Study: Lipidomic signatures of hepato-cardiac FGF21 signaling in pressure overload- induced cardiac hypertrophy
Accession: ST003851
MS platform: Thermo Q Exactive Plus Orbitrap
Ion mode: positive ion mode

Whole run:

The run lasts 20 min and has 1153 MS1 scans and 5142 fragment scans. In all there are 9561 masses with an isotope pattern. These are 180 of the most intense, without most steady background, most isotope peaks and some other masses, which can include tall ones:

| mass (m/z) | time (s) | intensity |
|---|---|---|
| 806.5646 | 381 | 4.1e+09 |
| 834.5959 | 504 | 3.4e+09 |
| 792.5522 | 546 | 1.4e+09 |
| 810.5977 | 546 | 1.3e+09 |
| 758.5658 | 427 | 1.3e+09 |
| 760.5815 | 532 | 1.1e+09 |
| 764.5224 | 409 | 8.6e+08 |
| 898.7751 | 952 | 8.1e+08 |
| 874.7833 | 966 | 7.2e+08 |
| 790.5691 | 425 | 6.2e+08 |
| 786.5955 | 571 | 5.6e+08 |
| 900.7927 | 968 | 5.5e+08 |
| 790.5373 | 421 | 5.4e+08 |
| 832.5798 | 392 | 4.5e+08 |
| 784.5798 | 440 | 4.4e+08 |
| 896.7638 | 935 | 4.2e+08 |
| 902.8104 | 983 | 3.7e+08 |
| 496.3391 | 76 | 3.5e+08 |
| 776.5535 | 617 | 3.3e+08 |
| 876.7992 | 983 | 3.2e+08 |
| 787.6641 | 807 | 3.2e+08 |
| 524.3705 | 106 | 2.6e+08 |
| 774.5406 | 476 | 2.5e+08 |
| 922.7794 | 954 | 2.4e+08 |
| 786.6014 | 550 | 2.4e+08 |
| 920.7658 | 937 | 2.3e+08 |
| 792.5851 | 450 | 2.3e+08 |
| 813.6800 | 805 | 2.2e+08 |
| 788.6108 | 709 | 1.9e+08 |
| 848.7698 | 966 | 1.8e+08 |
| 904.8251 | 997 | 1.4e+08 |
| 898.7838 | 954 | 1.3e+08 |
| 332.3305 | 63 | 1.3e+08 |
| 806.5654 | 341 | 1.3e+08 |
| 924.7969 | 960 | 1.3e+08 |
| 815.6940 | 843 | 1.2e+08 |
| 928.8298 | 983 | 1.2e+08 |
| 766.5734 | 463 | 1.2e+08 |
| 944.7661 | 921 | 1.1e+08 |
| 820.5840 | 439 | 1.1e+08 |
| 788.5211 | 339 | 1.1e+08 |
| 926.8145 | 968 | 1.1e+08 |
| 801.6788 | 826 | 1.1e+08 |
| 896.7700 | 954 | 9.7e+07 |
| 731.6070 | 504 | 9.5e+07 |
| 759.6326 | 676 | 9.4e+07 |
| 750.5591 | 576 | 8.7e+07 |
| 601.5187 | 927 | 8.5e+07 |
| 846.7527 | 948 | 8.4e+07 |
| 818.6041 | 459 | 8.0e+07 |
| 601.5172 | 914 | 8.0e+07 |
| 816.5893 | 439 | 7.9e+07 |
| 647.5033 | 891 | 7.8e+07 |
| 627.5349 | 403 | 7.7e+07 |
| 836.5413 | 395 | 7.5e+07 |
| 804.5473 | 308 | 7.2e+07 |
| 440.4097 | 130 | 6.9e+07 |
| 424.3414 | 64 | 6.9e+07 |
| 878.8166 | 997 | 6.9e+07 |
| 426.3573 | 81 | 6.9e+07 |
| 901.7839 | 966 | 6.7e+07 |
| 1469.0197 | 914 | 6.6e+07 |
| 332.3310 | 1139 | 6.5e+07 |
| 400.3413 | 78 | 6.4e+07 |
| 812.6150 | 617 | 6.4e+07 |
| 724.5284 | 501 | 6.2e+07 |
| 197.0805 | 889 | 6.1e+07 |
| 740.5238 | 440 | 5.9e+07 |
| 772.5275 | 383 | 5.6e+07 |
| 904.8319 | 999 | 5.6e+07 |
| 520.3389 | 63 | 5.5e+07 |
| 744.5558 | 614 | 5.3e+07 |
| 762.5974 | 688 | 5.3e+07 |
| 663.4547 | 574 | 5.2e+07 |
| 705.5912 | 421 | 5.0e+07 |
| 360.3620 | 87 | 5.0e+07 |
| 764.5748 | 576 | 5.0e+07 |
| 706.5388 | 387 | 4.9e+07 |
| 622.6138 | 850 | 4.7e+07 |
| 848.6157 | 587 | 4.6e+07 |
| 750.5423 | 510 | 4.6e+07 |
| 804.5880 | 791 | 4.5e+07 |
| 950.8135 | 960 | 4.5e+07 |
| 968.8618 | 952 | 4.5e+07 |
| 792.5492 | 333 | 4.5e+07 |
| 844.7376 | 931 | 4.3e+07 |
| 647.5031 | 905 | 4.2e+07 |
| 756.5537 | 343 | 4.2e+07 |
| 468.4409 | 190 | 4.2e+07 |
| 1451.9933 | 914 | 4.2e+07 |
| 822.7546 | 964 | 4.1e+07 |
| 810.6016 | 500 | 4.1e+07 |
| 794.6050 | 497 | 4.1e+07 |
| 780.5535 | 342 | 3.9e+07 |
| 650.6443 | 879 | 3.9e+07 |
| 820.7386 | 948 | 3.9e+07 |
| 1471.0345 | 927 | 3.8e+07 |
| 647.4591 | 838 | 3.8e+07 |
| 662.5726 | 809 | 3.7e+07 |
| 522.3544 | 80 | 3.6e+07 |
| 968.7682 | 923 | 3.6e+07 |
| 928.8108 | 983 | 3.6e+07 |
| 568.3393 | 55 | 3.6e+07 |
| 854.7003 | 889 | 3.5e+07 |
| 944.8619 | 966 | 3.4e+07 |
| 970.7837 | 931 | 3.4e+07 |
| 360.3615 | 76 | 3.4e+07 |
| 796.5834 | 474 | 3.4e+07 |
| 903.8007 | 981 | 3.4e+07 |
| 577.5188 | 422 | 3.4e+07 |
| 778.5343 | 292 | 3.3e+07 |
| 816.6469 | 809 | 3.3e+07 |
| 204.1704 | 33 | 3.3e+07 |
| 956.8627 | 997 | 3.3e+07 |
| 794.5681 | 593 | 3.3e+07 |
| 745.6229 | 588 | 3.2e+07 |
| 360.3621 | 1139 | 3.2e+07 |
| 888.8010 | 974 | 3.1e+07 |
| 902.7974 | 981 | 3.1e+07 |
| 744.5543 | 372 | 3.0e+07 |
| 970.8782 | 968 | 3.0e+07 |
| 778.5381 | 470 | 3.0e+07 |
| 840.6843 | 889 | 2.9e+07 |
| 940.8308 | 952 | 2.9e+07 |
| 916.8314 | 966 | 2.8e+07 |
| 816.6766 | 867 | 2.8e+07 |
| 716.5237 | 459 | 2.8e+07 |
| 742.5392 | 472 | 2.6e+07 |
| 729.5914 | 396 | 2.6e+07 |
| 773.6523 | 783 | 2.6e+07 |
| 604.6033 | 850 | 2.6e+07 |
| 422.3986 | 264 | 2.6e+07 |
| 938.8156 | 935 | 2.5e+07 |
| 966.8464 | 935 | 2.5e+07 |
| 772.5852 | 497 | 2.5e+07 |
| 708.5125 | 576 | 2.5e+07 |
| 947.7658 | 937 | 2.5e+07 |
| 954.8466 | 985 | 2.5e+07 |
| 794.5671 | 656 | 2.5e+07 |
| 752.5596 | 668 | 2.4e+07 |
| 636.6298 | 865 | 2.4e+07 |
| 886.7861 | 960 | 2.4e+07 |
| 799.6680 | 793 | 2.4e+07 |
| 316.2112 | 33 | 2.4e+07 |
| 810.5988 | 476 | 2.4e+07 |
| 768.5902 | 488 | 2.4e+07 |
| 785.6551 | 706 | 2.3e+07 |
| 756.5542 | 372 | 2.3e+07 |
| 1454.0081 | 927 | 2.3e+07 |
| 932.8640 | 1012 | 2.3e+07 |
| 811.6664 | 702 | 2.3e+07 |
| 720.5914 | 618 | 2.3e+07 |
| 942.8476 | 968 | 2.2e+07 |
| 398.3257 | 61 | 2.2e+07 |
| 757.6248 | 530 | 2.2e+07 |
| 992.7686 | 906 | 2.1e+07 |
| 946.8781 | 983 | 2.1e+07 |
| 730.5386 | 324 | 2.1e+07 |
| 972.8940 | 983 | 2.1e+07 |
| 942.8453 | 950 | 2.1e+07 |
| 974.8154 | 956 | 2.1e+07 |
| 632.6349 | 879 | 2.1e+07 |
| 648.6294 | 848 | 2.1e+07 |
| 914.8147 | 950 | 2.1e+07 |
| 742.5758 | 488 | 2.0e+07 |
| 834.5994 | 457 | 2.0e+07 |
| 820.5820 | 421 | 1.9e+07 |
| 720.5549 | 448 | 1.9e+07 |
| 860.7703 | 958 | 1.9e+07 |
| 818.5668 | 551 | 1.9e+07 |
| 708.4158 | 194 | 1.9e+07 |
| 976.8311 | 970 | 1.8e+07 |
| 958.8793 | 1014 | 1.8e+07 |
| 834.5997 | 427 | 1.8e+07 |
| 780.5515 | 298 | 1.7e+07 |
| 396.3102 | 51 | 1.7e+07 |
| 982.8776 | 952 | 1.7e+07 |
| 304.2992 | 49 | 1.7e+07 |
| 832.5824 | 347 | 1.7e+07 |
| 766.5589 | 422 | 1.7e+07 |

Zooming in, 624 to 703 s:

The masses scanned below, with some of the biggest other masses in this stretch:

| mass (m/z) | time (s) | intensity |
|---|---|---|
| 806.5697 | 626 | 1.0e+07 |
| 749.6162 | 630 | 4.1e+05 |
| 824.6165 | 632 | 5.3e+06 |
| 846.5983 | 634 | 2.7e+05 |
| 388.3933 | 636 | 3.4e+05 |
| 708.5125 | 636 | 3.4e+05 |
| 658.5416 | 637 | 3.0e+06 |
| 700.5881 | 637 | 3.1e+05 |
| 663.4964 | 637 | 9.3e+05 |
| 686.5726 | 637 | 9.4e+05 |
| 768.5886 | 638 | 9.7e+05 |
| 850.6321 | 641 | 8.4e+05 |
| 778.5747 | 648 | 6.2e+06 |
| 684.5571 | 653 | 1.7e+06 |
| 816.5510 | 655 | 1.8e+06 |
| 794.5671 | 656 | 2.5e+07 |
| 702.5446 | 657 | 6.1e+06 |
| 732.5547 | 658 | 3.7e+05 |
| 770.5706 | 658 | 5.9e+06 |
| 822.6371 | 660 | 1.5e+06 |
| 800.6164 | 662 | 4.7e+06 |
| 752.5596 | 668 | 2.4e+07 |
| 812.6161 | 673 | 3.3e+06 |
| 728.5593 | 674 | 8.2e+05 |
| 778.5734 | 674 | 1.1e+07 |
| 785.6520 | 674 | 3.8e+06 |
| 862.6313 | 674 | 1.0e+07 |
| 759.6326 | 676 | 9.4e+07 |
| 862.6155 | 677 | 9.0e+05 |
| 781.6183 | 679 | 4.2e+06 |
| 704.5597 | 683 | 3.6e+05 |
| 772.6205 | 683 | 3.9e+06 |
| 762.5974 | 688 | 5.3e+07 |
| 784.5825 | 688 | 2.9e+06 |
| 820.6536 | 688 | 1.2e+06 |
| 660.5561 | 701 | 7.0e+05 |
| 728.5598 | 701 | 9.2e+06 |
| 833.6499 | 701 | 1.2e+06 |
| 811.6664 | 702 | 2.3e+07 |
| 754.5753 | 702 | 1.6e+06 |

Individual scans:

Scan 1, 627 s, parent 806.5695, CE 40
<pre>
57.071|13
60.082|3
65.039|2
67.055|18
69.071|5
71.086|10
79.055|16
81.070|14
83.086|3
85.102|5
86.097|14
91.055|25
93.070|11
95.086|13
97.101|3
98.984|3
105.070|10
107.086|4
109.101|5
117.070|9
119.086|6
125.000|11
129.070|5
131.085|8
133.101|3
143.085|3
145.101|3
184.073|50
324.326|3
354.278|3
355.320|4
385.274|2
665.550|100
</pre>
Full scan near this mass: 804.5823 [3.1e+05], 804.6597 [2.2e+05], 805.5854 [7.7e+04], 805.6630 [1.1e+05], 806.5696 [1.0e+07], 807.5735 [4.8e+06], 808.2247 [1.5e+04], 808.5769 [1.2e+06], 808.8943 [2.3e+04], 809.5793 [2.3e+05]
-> The ion is C46H81NO8P+. Class: Glycerophospholipids.
Peak formulas, by exact mass: 184.073 C5H15NO4P+ | 131.085 C10H11+ | 129.070 C10H9+ | 125.000 C2H6O4P+ | 119.086 C9H11+ | 117.070 C9H9+ | 109.101 C8H13+ | 105.070 C8H9+ | 95.086 C7H11+ | 93.070 C7H9+ | 91.055 C7H7+ | 86.097 C5H12N+ | 85.102 C6H13+ | 81.070 C6H9+ | 79.055 C6H7+ | 71.086 C5H11+ | 69.071 C5H9+ | 67.055 C5H7+ | 57.071 C4H9+

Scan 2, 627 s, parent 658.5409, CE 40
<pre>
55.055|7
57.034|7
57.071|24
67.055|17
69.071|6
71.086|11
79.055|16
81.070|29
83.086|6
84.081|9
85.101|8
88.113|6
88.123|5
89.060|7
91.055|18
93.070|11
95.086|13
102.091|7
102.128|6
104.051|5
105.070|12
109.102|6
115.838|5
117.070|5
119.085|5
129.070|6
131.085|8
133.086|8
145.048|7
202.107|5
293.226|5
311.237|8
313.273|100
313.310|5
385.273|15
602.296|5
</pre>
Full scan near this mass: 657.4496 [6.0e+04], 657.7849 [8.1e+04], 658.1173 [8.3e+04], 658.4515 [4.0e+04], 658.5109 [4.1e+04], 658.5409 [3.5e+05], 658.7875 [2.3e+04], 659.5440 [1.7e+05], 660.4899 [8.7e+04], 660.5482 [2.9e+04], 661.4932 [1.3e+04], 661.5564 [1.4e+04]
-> The ion is C41H72NO5+.
Peak formulas, by exact mass: 385.273 C25H37O3+ | 313.310 C20H41O2+ | 313.273 C19H37O3+ | 311.237 C22H31O+ | 293.226 C22H29+ | 202.107 C9H16NO4+ | 131.085 C10H11+ | 129.070 C10H9+ | 119.085 C9H11+ | 117.070 C9H9+ | 109.102 C8H13+ | 105.070 C8H9+ | 95.086 C7H11+ | 93.070 C7H9+ | 91.055 C7H7+ | 85.101 C6H13+ | 83.086 C6H11+ | 81.070 C6H9+ | 79.055 C6H7+ | 71.086 C5H11+ | 69.071 C5H9+ | 67.055 C5H7+ | 57.071 C4H9+ | 57.034 C3H5O+ | 55.055 C4H7+

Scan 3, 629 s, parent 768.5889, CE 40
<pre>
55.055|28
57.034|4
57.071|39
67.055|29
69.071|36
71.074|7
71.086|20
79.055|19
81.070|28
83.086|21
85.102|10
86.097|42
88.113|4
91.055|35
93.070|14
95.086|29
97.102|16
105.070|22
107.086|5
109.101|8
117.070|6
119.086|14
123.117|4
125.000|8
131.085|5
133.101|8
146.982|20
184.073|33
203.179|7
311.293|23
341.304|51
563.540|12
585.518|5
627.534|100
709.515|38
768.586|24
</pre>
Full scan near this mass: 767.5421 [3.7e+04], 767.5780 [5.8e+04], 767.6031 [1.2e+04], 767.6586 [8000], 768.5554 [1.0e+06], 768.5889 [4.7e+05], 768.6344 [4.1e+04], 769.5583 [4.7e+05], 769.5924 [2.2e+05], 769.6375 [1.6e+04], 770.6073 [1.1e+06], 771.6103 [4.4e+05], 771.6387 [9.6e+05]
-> Tentative composition C44H83NO7P+. Another ion of the same compound would help confirm this. The spectrum may be mixed.
Peak formulas, by exact mass: 768.586 C44H83NO7P+ precursor | 709.515 C41H74O7P+ (C3H9N lost) | 627.534 C41H71O4+ | 563.540 C37H71O3+ | 341.304 C21H41O3+ | 311.293 C20H39O2+ | 203.179 C15H23+ | 184.073 C5H15NO4P+ | 133.101 C10H13+ | 131.085 C10H11+ | 125.000 C2H6O4P+ | 123.117 C9H15+ | 119.086 C9H11+ | 117.070 C9H9+ | 109.101 C8H13+ | 107.086 C8H11+ | 105.070 C8H9+ | 97.102 C7H13+ | 95.086 C7H11+ | 93.070 C7H9+ | 91.055 C7H7+ | 88.113 C5H14N+ | 86.097 C5H12N+ | 85.102 C6H13+ | 83.086 C6H11+ | 81.070 C6H9+ | 79.055 C6H7+ | 71.086 C5H11+ | 69.071 C5H9+ | 67.055 C5H7+ | 57.071 C4H9+ | 57.034 C3H5O+ | 55.055 C4H7+

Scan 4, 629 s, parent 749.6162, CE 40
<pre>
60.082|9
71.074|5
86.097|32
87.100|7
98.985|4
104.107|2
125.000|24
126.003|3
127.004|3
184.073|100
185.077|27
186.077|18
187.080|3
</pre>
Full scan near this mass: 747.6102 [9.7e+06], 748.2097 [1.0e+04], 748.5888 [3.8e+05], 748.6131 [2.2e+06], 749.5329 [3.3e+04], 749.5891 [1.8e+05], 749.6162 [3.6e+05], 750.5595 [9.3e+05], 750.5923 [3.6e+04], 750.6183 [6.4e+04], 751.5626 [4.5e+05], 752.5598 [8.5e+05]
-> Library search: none. Formula candidates: C41H86N2O7P+, score 0.38. Fragments with one fitting formula: 86.097 C5H12N+, 60.082 C3H10N+.

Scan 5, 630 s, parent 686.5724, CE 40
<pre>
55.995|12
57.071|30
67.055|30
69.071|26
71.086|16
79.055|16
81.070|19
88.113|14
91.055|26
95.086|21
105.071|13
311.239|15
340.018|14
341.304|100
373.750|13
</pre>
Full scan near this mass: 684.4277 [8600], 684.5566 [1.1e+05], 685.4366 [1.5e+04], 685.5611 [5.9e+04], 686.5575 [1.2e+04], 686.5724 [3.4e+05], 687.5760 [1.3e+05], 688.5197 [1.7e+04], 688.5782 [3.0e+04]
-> Tentative composition C43H76NO5+.
Peak formulas, by exact mass: 341.304 C21H41O3+ | 311.239 C22H31O+ | 105.071 C8H9+ | 95.086 C7H11+ | 91.055 C7H7+ | 81.070 C6H9+ | 79.055 C6H7+ | 71.086 C5H11+ | 69.071 C5H9+ | 67.055 C5H7+ | 57.071 C4H9+

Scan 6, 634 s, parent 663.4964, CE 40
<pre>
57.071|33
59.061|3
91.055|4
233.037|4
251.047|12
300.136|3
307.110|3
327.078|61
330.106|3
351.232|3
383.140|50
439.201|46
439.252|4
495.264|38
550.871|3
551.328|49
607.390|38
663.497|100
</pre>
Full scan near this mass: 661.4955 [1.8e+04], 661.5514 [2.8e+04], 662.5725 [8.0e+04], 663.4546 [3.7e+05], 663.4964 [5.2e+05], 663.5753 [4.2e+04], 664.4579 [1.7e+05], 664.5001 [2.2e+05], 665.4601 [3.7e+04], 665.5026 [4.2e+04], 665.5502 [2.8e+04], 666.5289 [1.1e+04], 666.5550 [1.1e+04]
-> The ion is C41H68NaO5+. Another ion of the same compound would help confirm this. Some main peaks are unassigned, so the spectrum may be mixed.

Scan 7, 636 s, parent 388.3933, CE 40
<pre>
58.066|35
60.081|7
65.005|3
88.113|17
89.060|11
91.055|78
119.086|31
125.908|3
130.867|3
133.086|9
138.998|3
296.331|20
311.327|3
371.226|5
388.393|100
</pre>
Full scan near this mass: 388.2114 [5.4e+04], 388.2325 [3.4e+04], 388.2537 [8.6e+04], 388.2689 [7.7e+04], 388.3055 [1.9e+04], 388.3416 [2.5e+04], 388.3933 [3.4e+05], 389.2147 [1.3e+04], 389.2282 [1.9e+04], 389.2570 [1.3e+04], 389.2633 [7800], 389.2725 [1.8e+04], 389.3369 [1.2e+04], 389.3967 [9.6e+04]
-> [M]+ of C27H50N; probably N-Benzyldimethylstearyl ammonium, CCCCCCCCCCCCCCCCCC[N+](C)(C)Cc1ccccc1 or a near isomer. Class: Benzene and substituted derivatives.
Peak formulas, by exact mass: 388.393 C27H50N+ precursor | 296.331 C20H42N+ (C7H8 lost) | 119.086 C9H11+ | 91.055 C7H7+ | 88.113 C5H14N+ | 60.081 C3H10N+ | 58.066 C3H8N+

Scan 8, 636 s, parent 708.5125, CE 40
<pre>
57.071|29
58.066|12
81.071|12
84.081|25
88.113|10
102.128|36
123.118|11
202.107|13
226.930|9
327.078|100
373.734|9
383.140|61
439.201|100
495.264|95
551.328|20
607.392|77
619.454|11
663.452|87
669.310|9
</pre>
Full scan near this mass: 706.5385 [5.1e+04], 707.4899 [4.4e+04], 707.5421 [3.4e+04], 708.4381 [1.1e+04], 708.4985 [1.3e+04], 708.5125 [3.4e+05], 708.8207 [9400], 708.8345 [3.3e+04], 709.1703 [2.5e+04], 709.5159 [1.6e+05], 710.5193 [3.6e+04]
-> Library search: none. Formula: undetermined. Fragments with one fitting formula: 123.118 C9H15+, 102.128 C6H16N+, 88.113 C5H14N+, 84.081 C5H10N+, 81.071 C6H9+, 58.066 C3H8N+, 57.071 C4H9+.

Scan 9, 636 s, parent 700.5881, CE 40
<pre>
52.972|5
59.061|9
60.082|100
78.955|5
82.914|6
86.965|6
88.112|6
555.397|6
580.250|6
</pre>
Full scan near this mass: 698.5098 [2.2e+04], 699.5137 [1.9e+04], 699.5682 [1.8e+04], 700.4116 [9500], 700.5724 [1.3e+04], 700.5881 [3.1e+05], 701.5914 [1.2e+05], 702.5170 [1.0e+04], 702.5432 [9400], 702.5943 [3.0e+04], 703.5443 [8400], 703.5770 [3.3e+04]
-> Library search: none. Formula: undetermined. Fragments with one fitting formula: 88.112 C5H14N+, 60.082 C3H10N+, 59.061 C2H7N2+.

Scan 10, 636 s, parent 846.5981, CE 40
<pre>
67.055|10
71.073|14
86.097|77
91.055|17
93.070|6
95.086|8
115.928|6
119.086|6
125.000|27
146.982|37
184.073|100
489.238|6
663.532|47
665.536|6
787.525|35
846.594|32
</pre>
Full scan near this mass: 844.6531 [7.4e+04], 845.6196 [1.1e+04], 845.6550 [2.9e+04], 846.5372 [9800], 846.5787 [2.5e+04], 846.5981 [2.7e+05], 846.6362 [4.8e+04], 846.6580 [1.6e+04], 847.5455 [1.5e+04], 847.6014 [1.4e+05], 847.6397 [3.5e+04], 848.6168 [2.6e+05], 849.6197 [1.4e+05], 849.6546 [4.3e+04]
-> The ion is C47H86NNaO8P+. Class: Glycerophospholipids.
Peak formulas, by exact mass: 846.594 C47H86NNaO8P+ precursor | 787.525 C44H77NaO8P+ (C3H9N lost) | 489.238 C25H39NaO6P+ | 146.982 C2H5NaO4P+ | 119.086 C9H11+ | 95.086 C7H11+ | 93.070 C7H9+ | 91.055 C7H7+ | 86.097 C5H12N+ | 67.055 C5H7+

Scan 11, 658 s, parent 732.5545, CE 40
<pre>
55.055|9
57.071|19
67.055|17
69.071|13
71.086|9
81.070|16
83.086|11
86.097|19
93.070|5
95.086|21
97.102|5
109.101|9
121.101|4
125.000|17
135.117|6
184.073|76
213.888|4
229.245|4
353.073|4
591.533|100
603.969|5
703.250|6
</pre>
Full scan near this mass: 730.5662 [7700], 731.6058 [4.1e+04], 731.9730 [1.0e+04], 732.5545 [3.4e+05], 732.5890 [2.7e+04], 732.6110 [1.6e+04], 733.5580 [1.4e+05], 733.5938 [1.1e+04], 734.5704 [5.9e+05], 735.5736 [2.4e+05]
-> The ion is C40H79NO8P+. Class: Glycerophospholipids.
Peak formulas, by exact mass: 591.533 C38H71O4+ | 184.073 C5H15NO4P+ | 135.117 C10H15+ | 125.000 C2H6O4P+ | 121.101 C9H13+ | 109.101 C8H13+ | 97.102 C7H13+ | 95.086 C7H11+ | 93.070 C7H9+ | 86.097 C5H12N+ | 83.086 C6H11+ | 81.070 C6H9+ | 71.086 C5H11+ | 69.071 C5H9+ | 67.055 C5H7+ | 57.071 C4H9+ | 55.055 C4H7+

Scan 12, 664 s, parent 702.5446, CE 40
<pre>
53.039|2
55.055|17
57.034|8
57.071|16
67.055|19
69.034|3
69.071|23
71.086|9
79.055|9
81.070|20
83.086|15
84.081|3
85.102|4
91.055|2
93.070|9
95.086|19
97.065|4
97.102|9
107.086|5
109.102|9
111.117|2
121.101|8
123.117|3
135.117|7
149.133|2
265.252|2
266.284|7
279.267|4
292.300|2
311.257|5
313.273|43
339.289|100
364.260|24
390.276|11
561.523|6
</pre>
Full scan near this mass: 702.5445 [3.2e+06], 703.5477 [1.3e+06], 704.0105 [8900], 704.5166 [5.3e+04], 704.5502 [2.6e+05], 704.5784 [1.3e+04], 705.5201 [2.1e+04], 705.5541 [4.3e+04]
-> Lipid PE O-34:2 (C39H76NO7P, [M+H]+); chains and positions are not fixed.
Peak formulas, by exact mass: 561.523 C37H69O3+ | 390.276 C20H41NO4P+ | 364.260 C18H39NO4P+ | 339.289 C21H39O3+ | 313.273 C19H37O3+ | 311.257 C19H35O3+ | 279.267 C19H35O+ | 266.284 C18H36N+ | 135.117 C10H15+ | 121.101 C9H13+ | 109.102 C8H13+ | 107.086 C8H11+ | 97.102 C7H13+ | 95.086 C7H11+ | 93.070 C7H9+ | 85.102 C6H13+ | 83.086 C6H11+ | 81.070 C6H9+ | 79.055 C6H7+ | 71.086 C5H11+ | 69.071 C5H9+ | 67.055 C5H7+ | 57.071 C4H9+ | 57.034 C3H5O+ | 55.055 C4H7+

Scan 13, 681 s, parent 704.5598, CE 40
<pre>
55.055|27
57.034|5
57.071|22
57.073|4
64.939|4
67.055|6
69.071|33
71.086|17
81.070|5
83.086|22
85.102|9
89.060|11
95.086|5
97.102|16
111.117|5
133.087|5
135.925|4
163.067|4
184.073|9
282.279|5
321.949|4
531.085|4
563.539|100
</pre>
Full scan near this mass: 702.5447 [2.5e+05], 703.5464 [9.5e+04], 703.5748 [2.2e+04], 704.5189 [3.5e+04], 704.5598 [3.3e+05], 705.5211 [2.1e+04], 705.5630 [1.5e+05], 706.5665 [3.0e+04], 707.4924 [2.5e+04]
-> The ion is C39H79NO7P+.
Peak formulas, by exact mass: 563.539 C37H71O3+ | 282.279 C18H36NO+ | 184.073 C5H15NO4P+ | 111.117 C8H15+ | 97.102 C7H13+ | 95.086 C7H11+ | 85.102 C6H13+ | 83.086 C6H11+ | 81.070 C6H9+ | 71.086 C5H11+ | 69.071 C5H9+ | 67.055 C5H7+ | 57.071 C4H9+ | 57.034 C3H5O+ | 55.055 C4H7+

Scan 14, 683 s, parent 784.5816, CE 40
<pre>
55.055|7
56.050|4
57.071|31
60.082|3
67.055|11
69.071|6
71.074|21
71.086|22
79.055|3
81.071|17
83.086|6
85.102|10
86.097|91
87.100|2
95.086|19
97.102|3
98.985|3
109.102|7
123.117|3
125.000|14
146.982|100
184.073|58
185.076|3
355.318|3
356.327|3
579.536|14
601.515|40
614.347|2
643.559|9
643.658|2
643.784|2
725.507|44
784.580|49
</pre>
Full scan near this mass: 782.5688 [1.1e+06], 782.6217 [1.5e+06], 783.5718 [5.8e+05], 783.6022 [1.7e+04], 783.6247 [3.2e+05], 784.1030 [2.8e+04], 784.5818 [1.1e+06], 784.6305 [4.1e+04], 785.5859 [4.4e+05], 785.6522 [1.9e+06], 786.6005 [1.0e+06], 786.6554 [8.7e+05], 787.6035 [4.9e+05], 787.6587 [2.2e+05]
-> The ion is C42H84NNaO8P+. Class: Glycerophospholipids.
Peak formulas, by exact mass: 784.580 C42H84NNaO8P+ precursor | 725.507 C39H75NaO8P+ (C3H9N lost) | 146.982 C2H5NaO4P+ | 109.102 C8H13+ | 95.086 C7H11+ | 86.097 C5H12N+ | 85.102 C6H13+ | 83.086 C6H11+ | 81.071 C6H9+ | 71.086 C5H11+ | 69.071 C5H9+ | 67.055 C5H7+ | 57.071 C4H9+ | 56.050 C3H6N+ | 55.055 C4H7+

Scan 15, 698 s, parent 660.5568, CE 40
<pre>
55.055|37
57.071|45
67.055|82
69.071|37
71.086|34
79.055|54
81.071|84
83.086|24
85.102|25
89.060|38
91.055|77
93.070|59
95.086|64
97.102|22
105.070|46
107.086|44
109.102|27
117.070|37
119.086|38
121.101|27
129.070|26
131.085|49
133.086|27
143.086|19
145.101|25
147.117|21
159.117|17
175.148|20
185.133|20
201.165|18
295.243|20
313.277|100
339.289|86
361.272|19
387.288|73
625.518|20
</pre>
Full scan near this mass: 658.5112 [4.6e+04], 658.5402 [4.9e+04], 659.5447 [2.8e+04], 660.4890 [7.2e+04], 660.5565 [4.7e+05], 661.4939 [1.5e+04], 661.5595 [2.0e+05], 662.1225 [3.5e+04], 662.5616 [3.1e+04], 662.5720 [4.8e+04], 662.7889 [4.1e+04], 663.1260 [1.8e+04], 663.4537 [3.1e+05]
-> Fragments are those of a diacylglycerol. Mass fits DG 38:5, C41H70O5, as [M+NH4]+.
Peak formulas, by exact mass: 625.518 C41H69O4+ (H2O + NH3 lost) | 387.288 C25H39O3+ | 339.289 C21H39O3+ | 313.277 C19H37O3+ | 295.243 C22H31+ | 201.165 C15H21+ | 185.133 C14H17+ | 175.148 C13H19+ | 159.117 C12H15+ | 147.117 C11H15+ | 145.101 C11H13+ | 143.086 C11H11+ | 131.085 C10H11+ | 129.070 C10H9+ | 121.101 C9H13+ | 119.086 C9H11+ | 117.070 C9H9+ | 109.102 C8H13+ | 107.086 C8H11+ | 105.070 C8H9+ | 97.102 C7H13+ | 95.086 C7H11+ | 93.070 C7H9+ | 91.055 C7H7+ | 85.102 C6H13+ | 83.086 C6H11+ | 81.071 C6H9+ | 79.055 C6H7+ | 71.086 C5H11+ | 69.071 C5H9+ | 67.055 C5H7+ | 57.071 C4H9+ | 55.055 C4H7+

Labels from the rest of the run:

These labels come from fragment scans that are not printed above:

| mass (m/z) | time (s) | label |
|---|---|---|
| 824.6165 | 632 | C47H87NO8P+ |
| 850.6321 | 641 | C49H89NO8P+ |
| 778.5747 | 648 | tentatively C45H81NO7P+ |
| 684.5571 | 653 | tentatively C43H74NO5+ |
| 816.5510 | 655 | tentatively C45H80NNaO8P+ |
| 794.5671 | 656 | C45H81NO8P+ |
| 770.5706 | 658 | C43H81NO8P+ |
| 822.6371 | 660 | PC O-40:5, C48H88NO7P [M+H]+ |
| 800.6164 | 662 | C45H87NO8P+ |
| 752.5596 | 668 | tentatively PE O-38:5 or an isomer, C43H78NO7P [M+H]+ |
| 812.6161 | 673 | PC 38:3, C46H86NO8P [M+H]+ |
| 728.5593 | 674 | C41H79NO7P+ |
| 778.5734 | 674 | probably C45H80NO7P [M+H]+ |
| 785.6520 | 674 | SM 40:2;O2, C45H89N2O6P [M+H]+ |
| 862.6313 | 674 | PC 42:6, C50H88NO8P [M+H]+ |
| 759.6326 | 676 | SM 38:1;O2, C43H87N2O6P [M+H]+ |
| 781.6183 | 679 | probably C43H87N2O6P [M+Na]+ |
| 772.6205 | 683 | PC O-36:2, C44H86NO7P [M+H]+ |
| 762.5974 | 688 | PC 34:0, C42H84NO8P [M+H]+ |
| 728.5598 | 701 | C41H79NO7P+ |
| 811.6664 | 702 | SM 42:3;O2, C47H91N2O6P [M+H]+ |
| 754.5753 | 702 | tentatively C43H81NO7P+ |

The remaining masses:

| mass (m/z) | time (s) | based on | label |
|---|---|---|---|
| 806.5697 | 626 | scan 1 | C46H81NO8P+ |
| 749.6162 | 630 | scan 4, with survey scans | probably an isotope peak of 746.6063 |
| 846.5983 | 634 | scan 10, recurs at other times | C47H86NNaO8P+ (perhaps background, or a peak's tail) |
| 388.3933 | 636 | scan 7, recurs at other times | likely N-Benzyldimethylstearyl ammonium or an isomer, C27H50N [M]+, usually a lab contaminant (perhaps background, or a peak's tail) |
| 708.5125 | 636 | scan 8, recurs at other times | unknown (perhaps background, or a peak's tail) |
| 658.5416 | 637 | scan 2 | C41H72NO5+ |
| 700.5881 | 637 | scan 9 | unknown |
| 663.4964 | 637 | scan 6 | probably C41H68NaO5+ (the spectrum may be mixed) |
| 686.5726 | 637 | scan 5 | tentatively C43H76NO5+ |
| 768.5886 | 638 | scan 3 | tentatively C44H83NO7P+ (the spectrum may be mixed) |
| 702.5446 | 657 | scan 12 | PE O-34:2, C39H76NO7P [M+H]+ |
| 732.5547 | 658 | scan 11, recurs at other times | C40H79NO8P+ (perhaps background, or a peak's tail) |
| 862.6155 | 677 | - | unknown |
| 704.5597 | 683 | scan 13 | C39H79NO7P+ |
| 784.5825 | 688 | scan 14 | C42H84NNaO8P+ |
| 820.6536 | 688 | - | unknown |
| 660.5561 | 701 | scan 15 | DG 38:5, C41H70O5 [M+NH4]+ |
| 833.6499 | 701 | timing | probably [M+Na]+ of the molecule that gives 811.6664 (SM 42:3;O2) |

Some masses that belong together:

- At 702 s, 2 masses probably come from one molecule, SM 42:3;O2 (C47H91N2O6P): 811.6664 [M+H]+ and 833.6499 [M+Na]+.